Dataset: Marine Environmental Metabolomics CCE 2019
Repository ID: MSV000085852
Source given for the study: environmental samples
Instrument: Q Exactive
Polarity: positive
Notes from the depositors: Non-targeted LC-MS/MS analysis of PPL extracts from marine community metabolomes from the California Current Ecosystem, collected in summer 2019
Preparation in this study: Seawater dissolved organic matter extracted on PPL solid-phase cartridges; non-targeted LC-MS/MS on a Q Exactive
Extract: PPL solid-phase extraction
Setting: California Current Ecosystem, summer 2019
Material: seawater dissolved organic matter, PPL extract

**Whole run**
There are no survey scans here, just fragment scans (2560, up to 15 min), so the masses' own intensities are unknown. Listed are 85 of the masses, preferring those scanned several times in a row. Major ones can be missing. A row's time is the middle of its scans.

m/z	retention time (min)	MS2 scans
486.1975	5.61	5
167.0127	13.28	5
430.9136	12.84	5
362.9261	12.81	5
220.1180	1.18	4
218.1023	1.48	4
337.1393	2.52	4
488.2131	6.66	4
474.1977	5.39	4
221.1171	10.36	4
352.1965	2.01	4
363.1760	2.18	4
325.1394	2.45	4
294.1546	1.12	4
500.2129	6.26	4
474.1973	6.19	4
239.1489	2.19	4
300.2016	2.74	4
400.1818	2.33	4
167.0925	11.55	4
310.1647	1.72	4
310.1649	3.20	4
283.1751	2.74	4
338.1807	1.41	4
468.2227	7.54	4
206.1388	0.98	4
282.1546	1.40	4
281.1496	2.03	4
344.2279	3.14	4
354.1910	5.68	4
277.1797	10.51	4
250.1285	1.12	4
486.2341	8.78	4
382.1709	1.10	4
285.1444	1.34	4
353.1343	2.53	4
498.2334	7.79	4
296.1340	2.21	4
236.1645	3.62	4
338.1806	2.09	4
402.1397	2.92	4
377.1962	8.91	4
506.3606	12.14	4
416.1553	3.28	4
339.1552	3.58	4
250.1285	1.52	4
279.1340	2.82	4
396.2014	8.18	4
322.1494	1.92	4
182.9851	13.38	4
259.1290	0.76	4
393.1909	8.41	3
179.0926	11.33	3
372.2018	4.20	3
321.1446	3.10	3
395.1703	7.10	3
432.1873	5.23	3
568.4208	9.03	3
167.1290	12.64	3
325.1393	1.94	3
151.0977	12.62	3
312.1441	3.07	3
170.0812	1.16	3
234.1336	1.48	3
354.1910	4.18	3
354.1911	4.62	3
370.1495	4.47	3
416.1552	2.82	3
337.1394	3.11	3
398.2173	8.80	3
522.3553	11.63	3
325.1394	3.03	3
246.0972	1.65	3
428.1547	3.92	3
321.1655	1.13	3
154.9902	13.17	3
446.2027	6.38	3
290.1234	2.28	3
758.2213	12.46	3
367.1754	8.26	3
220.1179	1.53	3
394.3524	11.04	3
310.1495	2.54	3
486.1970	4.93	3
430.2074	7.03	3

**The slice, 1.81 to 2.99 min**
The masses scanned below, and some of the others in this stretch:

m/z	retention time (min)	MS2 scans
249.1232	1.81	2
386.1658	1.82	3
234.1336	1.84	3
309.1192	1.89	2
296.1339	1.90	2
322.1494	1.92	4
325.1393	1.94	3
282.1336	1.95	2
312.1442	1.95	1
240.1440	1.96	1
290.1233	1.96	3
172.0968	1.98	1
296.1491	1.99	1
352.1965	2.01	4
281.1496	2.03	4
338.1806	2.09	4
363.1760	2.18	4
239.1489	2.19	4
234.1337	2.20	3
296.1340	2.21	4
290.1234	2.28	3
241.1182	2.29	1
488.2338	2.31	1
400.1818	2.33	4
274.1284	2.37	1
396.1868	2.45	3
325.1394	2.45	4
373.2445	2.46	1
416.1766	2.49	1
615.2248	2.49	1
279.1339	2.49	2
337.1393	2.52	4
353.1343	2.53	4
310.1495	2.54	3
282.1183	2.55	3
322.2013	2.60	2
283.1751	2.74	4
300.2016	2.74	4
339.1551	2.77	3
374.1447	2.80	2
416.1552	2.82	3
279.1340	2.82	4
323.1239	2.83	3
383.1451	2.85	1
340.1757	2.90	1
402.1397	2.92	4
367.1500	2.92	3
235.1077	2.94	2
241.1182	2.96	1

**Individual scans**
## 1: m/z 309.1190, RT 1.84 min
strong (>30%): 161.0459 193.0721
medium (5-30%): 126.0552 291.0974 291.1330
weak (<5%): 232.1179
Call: Likely formula C13H16N4O5 ([M+H]+, ion C13H17N4O5+). (p = 0.95). Likely class: Purine nucleosides.
Peak formulas, by exact mass: 126.0552 C6H8NO2+; 193.0721 C8H9N4O2+
Structure candidates for C13H16N4O5 [M+H]+, most likely first: COC(=O)c1cn(C2CC(O)C(CO)O2)c2ncnc(N)c12 (in silico) 0.15; something else 0.85

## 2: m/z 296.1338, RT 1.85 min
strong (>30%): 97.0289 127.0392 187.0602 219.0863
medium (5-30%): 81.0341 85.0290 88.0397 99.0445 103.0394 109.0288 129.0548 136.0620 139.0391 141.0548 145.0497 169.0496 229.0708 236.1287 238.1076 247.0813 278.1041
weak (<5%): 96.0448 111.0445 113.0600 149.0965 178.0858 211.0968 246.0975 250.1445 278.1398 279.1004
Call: Likely formula C11H18O8 ([M+NH4]+, ion C11H22NO8+). (p = 0.98).
Peak formulas, by exact mass: 81.0341 C5H5O+; 85.0290 C4H5O2+; 97.0289 C5H5O2+; 99.0445 C5H7O2+; 103.0394 C4H7O3+; 109.0288 C6H5O2+; 127.0392 C6H7O3+; 129.0548 C6H9O3+; 139.0391 C7H7O3+; 141.0548 C7H9O3+; 145.0497 C6H9O4+; 169.0496 C8H9O4+; 187.0602 C8H11O5+; 219.0863 C9H15O6+; 229.0708 C10H13O6+; 247.0813 C10H15O7+

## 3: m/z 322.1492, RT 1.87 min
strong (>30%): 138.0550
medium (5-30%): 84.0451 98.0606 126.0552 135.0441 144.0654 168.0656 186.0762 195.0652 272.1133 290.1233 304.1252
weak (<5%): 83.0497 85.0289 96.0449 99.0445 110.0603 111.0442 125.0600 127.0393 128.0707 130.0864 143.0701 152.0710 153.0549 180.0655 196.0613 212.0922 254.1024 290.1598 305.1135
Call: Likely formula C13H23NO8 ([M+H]+, ion C13H24NO8+). (p = 0.98).
Peak formulas, by exact mass: 83.0497 C5H7O+; 84.0451 C4H6NO+; 96.0449 C5H6NO+; 98.0606 C5H8NO+; 110.0603 C6H8NO+; 126.0552 C6H8NO2+; 135.0441 C8H7O2+; 138.0550 C7H8NO2+; 144.0654 C6H10NO3+; 152.0710 C8H10NO2+; 168.0656 C8H10NO3+; 186.0762 C8H12NO4+; 195.0652 C10H11O4+; 254.1024 C12H16NO5+; 272.1133 C12H18NO6+; 290.1233 C12H20NO7+

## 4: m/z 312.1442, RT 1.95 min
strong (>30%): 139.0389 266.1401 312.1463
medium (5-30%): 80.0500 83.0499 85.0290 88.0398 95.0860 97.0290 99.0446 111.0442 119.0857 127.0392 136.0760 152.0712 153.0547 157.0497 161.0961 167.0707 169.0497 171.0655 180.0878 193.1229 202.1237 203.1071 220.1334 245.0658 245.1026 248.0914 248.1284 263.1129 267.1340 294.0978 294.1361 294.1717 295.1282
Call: Likely formula C15H21NO6 ([M+H]+, ion C15H22NO6+). (p = 0.71).
Peak formulas, by exact mass: 80.0500 C5H6N+; 83.0499 C5H7O+; 85.0290 C4H5O2+; 88.0398 C3H6NO2+; 95.0860 C7H11+; 97.0290 C5H5O2+; 99.0446 C5H7O2+; 111.0442 C6H7O2+; 119.0857 C9H11+; 127.0392 C6H7O3+; 136.0760 C8H10NO+; 139.0389 C7H7O3+; 152.0712 C8H10NO2+; 153.0547 C8H9O3+; 157.0497 C7H9O4+; 161.0961 C11H13O+; 167.0707 C9H11O3+; 169.0497 C8H9O4+; 171.0655 C8H11O4+; 180.0878 C6H14NO5+; 193.1229 C12H17O2+; 202.1237 C13H16NO+; 203.1071 C13H15O2+; 220.1334 C13H18NO2+; 245.1026 C11H17O6+; 248.1284 C14H18NO3+; 266.1401 C14H20NO4+; 312.1463 C15H22NO6+ precursor

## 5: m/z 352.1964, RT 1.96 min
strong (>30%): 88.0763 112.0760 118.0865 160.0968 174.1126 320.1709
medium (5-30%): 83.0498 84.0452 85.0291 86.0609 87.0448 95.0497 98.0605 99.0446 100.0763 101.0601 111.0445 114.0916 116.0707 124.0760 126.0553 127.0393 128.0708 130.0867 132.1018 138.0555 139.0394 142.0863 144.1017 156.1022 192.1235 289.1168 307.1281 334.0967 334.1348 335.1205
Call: Likely formula C15H29NO8 ([M+H]+, ion C15H30NO8+). (p = 0.97).
Peak formulas, by exact mass: 83.0498 C5H7O+; 84.0452 C4H6NO+; 85.0291 C4H5O2+; 86.0609 C4H8NO+; 87.0448 C4H7O2+; 88.0763 C4H10NO+; 95.0497 C6H7O+; 98.0605 C5H8NO+; 99.0446 C5H7O2+; 100.0763 C5H10NO+; 101.0601 C5H9O2+; 111.0445 C6H7O2+; 112.0760 C6H10NO+; 114.0916 C6H12NO+; 116.0707 C5H10NO2+; 118.0865 C5H12NO2+; 124.0760 C7H10NO+; 126.0553 C6H8NO2+; 127.0393 C6H7O3+; 128.0708 C6H10NO2+; 130.0867 C6H12NO2+; 132.1018 C6H14NO2+; 138.0555 C7H8NO2+; 139.0394 C7H7O3+; 142.0863 C7H12NO2+; 144.1017 C7H14NO2+; 156.1022 C8H14NO2+; 160.0968 C7H14NO3+; 174.1126 C8H16NO3+; 192.1235 C8H18NO4+; 320.1709 C14H26NO7+

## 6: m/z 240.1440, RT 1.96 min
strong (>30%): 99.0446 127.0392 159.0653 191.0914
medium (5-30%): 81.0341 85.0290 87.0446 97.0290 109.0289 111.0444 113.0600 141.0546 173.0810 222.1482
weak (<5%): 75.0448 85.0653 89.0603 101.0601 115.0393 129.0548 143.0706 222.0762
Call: Likely formula C9H18O6 ([M+NH4]+, ion C9H22NO6+). (p = 0.98).
Peak formulas, by exact mass: 75.0448 C3H7O2+; 81.0341 C5H5O+; 85.0290 C4H5O2+; 87.0446 C4H7O2+; 89.0603 C4H9O2+; 97.0290 C5H5O2+; 99.0446 C5H7O2+; 101.0601 C5H9O2+; 109.0289 C6H5O2+; 111.0444 C6H7O2+; 113.0600 C6H9O2+; 127.0392 C6H7O3+; 141.0546 C7H9O3+; 143.0706 C7H11O3+; 159.0653 C7H11O4+; 173.0810 C8H13O4+; 191.0914 C8H15O5+

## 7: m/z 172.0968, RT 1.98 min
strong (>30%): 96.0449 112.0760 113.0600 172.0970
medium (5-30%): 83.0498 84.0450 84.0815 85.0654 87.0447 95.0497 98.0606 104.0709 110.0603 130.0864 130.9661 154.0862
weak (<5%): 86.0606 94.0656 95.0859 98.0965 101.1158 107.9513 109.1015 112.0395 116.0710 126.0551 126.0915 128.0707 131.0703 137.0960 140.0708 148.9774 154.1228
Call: Ion formula C8H14NO3+; adduct and structure open. (p = 0.99).
Peak formulas, by exact mass: 83.0498 C5H7O+; 84.0450 C4H6NO+; 84.0815 C5H10N+; 85.0654 C5H9O+; 86.0606 C4H8NO+; 87.0447 C4H7O2+; 94.0656 C6H8N+; 95.0497 C6H7O+; 95.0859 C7H11+; 96.0449 C5H6NO+; 98.0606 C5H8NO+; 104.0709 C4H10NO2+; 110.0603 C6H8NO+; 112.0760 C6H10NO+; 113.0600 C6H9O2+; 126.0915 C7H12NO+; 130.0864 C6H12NO2+; 131.0703 C6H11O3+; 140.0708 C7H10NO2+; 154.0862 C8H12NO2+; 172.0970 C8H14NO3+ precursor

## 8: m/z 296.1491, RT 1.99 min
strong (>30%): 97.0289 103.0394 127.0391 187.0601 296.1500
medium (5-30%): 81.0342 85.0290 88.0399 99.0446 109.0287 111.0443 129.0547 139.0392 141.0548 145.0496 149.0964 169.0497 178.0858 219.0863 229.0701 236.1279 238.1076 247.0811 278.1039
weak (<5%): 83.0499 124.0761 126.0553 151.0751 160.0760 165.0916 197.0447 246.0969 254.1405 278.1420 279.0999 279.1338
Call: Likely formula C15H21NO5 ([M+H]+, ion C15H22NO5+). (p = 0.71).
Peak formulas, by exact mass: 81.0342 C5H5O+; 83.0499 C5H7O+; 85.0290 C4H5O2+; 88.0399 C3H6NO2+; 97.0289 C5H5O2+; 99.0446 C5H7O2+; 103.0394 C4H7O3+; 109.0287 C6H5O2+; 111.0443 C6H7O2+; 127.0391 C6H7O3+; 129.0547 C6H9O3+; 139.0392 C7H7O3+; 141.0548 C7H9O3+; 145.0496 C6H9O4+; 149.0964 C10H13O+; 151.0751 C9H11O2+; 169.0497 C8H9O4+; 187.0601 C8H11O5+; 197.0447 C9H9O5+; 236.1279 C13H18NO3+; 238.1076 C12H16NO4+; 296.1500 C15H22NO5+ precursor

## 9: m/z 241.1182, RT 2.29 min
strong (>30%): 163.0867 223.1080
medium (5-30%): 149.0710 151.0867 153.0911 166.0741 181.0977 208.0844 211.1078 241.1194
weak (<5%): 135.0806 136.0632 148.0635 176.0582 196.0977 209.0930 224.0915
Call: Likely formula C11H16N2O4 ([M+H]+, ion C11H17N2O4+). (p = 0.98).
Peak formulas, by exact mass: 149.0710 C8H9N2O+; 151.0867 C8H11N2O+; 153.0911 C9H13O2+; 163.0867 C9H11N2O+; 181.0977 C9H13N2O2+; 208.0844 C10H12N2O3+•; 211.1078 C10H15N2O3+; 223.1080 C11H15N2O3+; 241.1194 C11H17N2O4+ precursor

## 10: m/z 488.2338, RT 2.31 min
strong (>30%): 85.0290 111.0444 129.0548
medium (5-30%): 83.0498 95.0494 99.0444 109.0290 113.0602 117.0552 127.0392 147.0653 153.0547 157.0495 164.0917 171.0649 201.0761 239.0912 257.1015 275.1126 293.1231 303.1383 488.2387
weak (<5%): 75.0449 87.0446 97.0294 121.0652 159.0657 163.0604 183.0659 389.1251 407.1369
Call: Likely formula C19H34O13 ([M+NH4]+, ion C19H38NO13+). (p = 0.99).
Peak formulas, by exact mass: 75.0449 C3H7O2+; 83.0498 C5H7O+; 85.0290 C4H5O2+; 95.0494 C6H7O+; 99.0444 C5H7O2+; 109.0290 C6H5O2+; 111.0444 C6H7O2+; 113.0602 C6H9O2+; 117.0552 C5H9O3+; 127.0392 C6H7O3+; 129.0548 C6H9O3+; 147.0653 C6H11O4+; 153.0547 C8H9O3+; 157.0495 C7H9O4+; 164.0917 C6H14NO4+; 171.0649 C8H11O4+; 201.0761 C9H13O5+; 239.0912 C12H15O5+; 293.1231 C12H21O8+; 488.2387 C19H38NO13+ precursor

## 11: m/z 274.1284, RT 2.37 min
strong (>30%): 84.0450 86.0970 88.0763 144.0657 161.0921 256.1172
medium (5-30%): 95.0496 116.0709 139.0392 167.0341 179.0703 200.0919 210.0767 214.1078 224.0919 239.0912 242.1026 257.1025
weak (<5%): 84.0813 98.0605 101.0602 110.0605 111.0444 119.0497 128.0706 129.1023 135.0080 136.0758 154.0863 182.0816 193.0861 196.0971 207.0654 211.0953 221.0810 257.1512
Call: Best ion formula, uncertain: C12H20NO6+. (p = 0.72).
Peak formulas, by exact mass: 84.0450 C4H6NO+; 86.0970 C5H12N+; 88.0763 C4H10NO+; 95.0496 C6H7O+; 98.0605 C5H8NO+; 101.0602 C5H9O2+; 110.0605 C6H8NO+; 111.0444 C6H7O2+; 116.0709 C5H10NO2+; 136.0758 C8H10NO+; 139.0392 C7H7O3+; 144.0657 C6H10NO3+; 154.0863 C8H12NO2+; 179.0703 C10H11O3+; 182.0816 C9H12NO3+; 196.0971 C10H14NO3+; 200.0919 C9H14NO4+; 210.0767 C10H12NO4+; 214.1078 C10H16NO4+; 221.0810 C12H13O4+; 224.0919 C11H14NO4+; 239.0912 C12H15O5+; 242.1026 C11H16NO5+; 257.1025 C12H17O6+

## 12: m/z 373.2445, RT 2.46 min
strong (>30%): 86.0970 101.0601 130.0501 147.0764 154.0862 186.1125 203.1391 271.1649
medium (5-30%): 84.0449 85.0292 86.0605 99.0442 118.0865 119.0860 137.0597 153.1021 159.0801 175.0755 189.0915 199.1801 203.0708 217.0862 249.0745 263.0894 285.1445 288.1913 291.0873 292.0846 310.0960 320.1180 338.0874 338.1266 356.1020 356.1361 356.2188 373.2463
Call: Likely formula C17H32N4O5 ([M+H]+, ion C17H33N4O5+). (p = 0.83).
Peak formulas, by exact mass: 84.0449 C4H6NO+; 85.0292 C4H5O2+; 86.0605 C4H8NO+; 86.0970 C5H12N+; 99.0442 C5H7O2+; 101.0601 C5H9O2+; 118.0865 C5H12NO2+; 119.0860 C9H11+; 130.0501 C5H8NO3+; 137.0597 C8H9O2+; 147.0764 C5H11N2O3+; 153.1021 C8H13N2O+; 154.0862 C8H12NO2+; 159.0801 C11H11O+; 175.0755 C11H11O2+; 186.1125 C9H16NO3+; 189.0915 C12H13O2+; 203.0708 C12H11O3+; 203.1391 C9H19N2O3+; 271.1649 C13H23N2O4+; 285.1445 C13H21N2O5+; 356.2188 C17H30N3O5+; 373.2463 C17H33N4O5+ precursor
Structure candidates for C17H32N4O5 [M+H]+, most likely first: COC(=O)CCCNC(=O)CCCNC(=O)CCCNC(=O)CCCN (in silico) 0.21; something else 0.79

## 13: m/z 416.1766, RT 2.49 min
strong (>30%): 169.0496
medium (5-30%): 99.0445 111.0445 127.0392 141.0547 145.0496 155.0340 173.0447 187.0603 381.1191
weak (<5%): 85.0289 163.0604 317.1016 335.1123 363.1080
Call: Likely formula C15H26O12 ([M+NH4]+, ion C15H30NO12+). (p = 0.96).
Peak formulas, by exact mass: 85.0289 C4H5O2+; 99.0445 C5H7O2+; 111.0445 C6H7O2+; 127.0392 C6H7O3+; 141.0547 C7H9O3+; 145.0496 C6H9O4+; 155.0340 C7H7O4+; 169.0496 C8H9O4+; 173.0447 C7H9O5+; 187.0603 C8H11O5+

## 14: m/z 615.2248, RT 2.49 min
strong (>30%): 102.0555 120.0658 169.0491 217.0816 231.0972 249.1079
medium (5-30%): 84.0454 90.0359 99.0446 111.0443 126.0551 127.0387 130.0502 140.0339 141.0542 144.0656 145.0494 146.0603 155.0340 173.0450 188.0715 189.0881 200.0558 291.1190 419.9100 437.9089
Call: Small ions: 173.0450 C7H9O5+, 144.0656 C6H10NO3+, 130.0502 C5H8NO3+, 126.0551 C6H8NO2+, 120.0658 C4H10NO3+, 111.0443 C6H7O2+, 102.0555 C4H8NO2+, 99.0446 C5H7O2+.

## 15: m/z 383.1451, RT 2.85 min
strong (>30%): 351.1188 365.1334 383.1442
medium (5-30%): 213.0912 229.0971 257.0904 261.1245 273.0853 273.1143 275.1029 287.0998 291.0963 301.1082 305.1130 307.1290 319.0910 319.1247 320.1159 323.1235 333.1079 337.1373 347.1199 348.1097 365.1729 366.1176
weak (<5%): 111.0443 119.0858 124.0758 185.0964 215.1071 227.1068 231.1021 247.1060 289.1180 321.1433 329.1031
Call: Likely formula C17H22N2O8 ([M+H]+, ion C17H23N2O8+). (p = 0.92).
Peak formulas, by exact mass: 111.0443 C6H7O2+; 119.0858 C9H11+; 124.0758 C7H10NO+; 185.0964 C13H13O+; 213.0912 C14H13O2+; 215.1071 C14H15O2+; 227.1068 C15H15O2+; 229.0971 C13H13N2O2+; 231.1021 C14H15O3+; 261.1245 C14H17N2O3+; 275.1029 C14H15N2O4+; 289.1180 C15H17N2O4+; 291.0963 C11H17NO8+•; 305.1130 C15H17N2O5+; 307.1290 C15H19N2O5+; 323.1235 C15H19N2O6+; 333.1079 C16H17N2O6+; 348.1097 C17H18NO7+; 351.1188 C16H19N2O7+; 383.1442 C17H23N2O8+ precursor

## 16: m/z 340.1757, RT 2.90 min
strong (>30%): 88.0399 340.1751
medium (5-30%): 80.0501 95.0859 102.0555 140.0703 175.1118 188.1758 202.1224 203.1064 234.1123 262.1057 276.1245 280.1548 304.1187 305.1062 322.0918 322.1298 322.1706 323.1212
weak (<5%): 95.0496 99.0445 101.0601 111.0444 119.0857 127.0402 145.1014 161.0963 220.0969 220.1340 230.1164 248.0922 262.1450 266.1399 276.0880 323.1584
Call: Best ion formula, uncertain: C17H26NO6+. (p = 0.75).
Peak formulas, by exact mass: 80.0501 C5H6N+; 88.0399 C3H6NO2+; 95.0496 C6H7O+; 95.0859 C7H11+; 99.0445 C5H7O2+; 101.0601 C5H9O2+; 102.0555 C4H8NO2+; 111.0444 C6H7O2+; 119.0857 C9H11+; 127.0402 C6H7O3+; 140.0703 C7H10NO2+; 145.1014 C11H13+; 161.0963 C11H13O+; 175.1118 C12H15O+; 202.1224 C13H16NO+; 203.1064 C13H15O2+; 220.0969 C12H14NO3+; 220.1340 C13H18NO2+; 234.1123 C13H16NO3+; 262.1450 C15H20NO3+; 266.1399 C14H20NO4+; 276.1245 C15H18NO4+; 280.1548 C15H22NO4+; 340.1751 C17H26NO6+ precursor

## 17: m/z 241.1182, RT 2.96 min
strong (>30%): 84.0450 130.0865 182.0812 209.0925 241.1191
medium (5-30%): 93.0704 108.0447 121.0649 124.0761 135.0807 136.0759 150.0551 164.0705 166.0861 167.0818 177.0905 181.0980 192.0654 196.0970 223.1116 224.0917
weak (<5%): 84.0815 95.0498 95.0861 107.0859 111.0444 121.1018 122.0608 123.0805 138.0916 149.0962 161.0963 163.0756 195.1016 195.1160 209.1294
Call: Likely formula C11H16N2O4 ([M+H]+, ion C11H17N2O4+). (p = 0.77).
Peak formulas, by exact mass: 84.0450 C4H6NO+; 93.0704 C7H9+; 95.0861 C7H11+; 107.0859 C8H11+; 108.0447 C6H6NO+; 121.0649 C8H9O+; 122.0608 C7H8NO+; 123.0805 C8H11O+; 124.0761 C7H10NO+; 130.0865 C6H12NO2+; 135.0807 C9H11O+; 136.0759 C8H10NO+; 138.0916 C8H12NO+; 149.0962 C10H13O+; 150.0551 C8H8NO2+; 163.0756 C10H11O2+; 164.0705 C9H10NO2+; 166.0861 C9H12NO2+; 167.0818 C8H11N2O2+; 181.0980 C9H13N2O2+; 182.0812 C9H12NO3+; 192.0654 C10H10NO3+; 196.0970 C10H14NO3+; 209.0925 C10H13N2O3+; 224.0917 C11H14NO4+; 241.1191 C11H17N2O4+ precursor

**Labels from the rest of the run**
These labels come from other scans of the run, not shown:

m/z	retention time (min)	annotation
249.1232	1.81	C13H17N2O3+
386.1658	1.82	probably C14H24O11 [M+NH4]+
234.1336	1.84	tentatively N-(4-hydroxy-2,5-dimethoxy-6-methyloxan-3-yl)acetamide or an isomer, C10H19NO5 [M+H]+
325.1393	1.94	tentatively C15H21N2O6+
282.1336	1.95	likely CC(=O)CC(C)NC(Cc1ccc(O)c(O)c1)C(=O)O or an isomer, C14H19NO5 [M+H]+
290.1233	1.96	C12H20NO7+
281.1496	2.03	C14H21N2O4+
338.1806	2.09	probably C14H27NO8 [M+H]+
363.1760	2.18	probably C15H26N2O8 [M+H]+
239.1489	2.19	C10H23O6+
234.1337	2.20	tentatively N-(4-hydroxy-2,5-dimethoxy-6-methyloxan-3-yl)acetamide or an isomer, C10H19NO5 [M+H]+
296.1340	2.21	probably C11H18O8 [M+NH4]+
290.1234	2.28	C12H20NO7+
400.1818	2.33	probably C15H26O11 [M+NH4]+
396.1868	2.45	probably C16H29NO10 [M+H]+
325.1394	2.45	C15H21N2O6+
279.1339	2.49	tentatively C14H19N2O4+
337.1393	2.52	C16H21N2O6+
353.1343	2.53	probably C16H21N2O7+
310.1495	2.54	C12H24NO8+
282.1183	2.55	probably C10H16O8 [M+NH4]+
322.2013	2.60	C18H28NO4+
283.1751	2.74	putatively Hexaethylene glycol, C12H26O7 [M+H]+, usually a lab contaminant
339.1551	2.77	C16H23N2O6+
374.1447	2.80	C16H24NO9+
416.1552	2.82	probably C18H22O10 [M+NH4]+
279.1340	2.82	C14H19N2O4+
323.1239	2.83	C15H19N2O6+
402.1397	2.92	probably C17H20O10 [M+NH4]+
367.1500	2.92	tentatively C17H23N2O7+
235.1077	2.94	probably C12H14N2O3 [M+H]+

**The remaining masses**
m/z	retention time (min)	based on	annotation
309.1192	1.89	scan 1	probably C13H16N4O5 [M+H]+
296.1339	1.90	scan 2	probably C11H18O8 [M+NH4]+
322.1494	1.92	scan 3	probably C13H23NO8 [M+H]+
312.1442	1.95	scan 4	probably C15H21NO6 [M+H]+
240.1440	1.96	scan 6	probably C9H18O6 [M+NH4]+
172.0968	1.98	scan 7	C8H14NO3+
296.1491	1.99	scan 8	probably C15H21NO5 [M+H]+
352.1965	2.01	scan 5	probably C15H29NO8 [M+H]+
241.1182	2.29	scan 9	probably C11H16N2O4 [M+H]+
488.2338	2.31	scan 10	probably C19H34O13 [M+NH4]+
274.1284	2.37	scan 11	tentatively C12H20NO6+
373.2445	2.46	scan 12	probably C17H32N4O5 [M+H]+
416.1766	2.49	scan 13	probably C15H26O12 [M+NH4]+
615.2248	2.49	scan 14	not assigned
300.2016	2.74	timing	probably [M+NH4]+ of the molecule that gives 283.1751 (putatively Hexaethylene glycol), usually a lab contaminant
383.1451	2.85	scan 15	probably C17H22N2O8 [M+H]+
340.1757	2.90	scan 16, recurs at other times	tentatively C17H26NO6+ (perhaps background, or a peak's tail)
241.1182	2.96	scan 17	probably C11H16N2O4 [M+H]+

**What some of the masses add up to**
- At 2.74 min, 2 masses probably come from one molecule, putatively Hexaethylene glycol (C12H26O7), usually a lab contaminant: 283.1751 [M+H]+ and 300.2016 [M+NH4]+.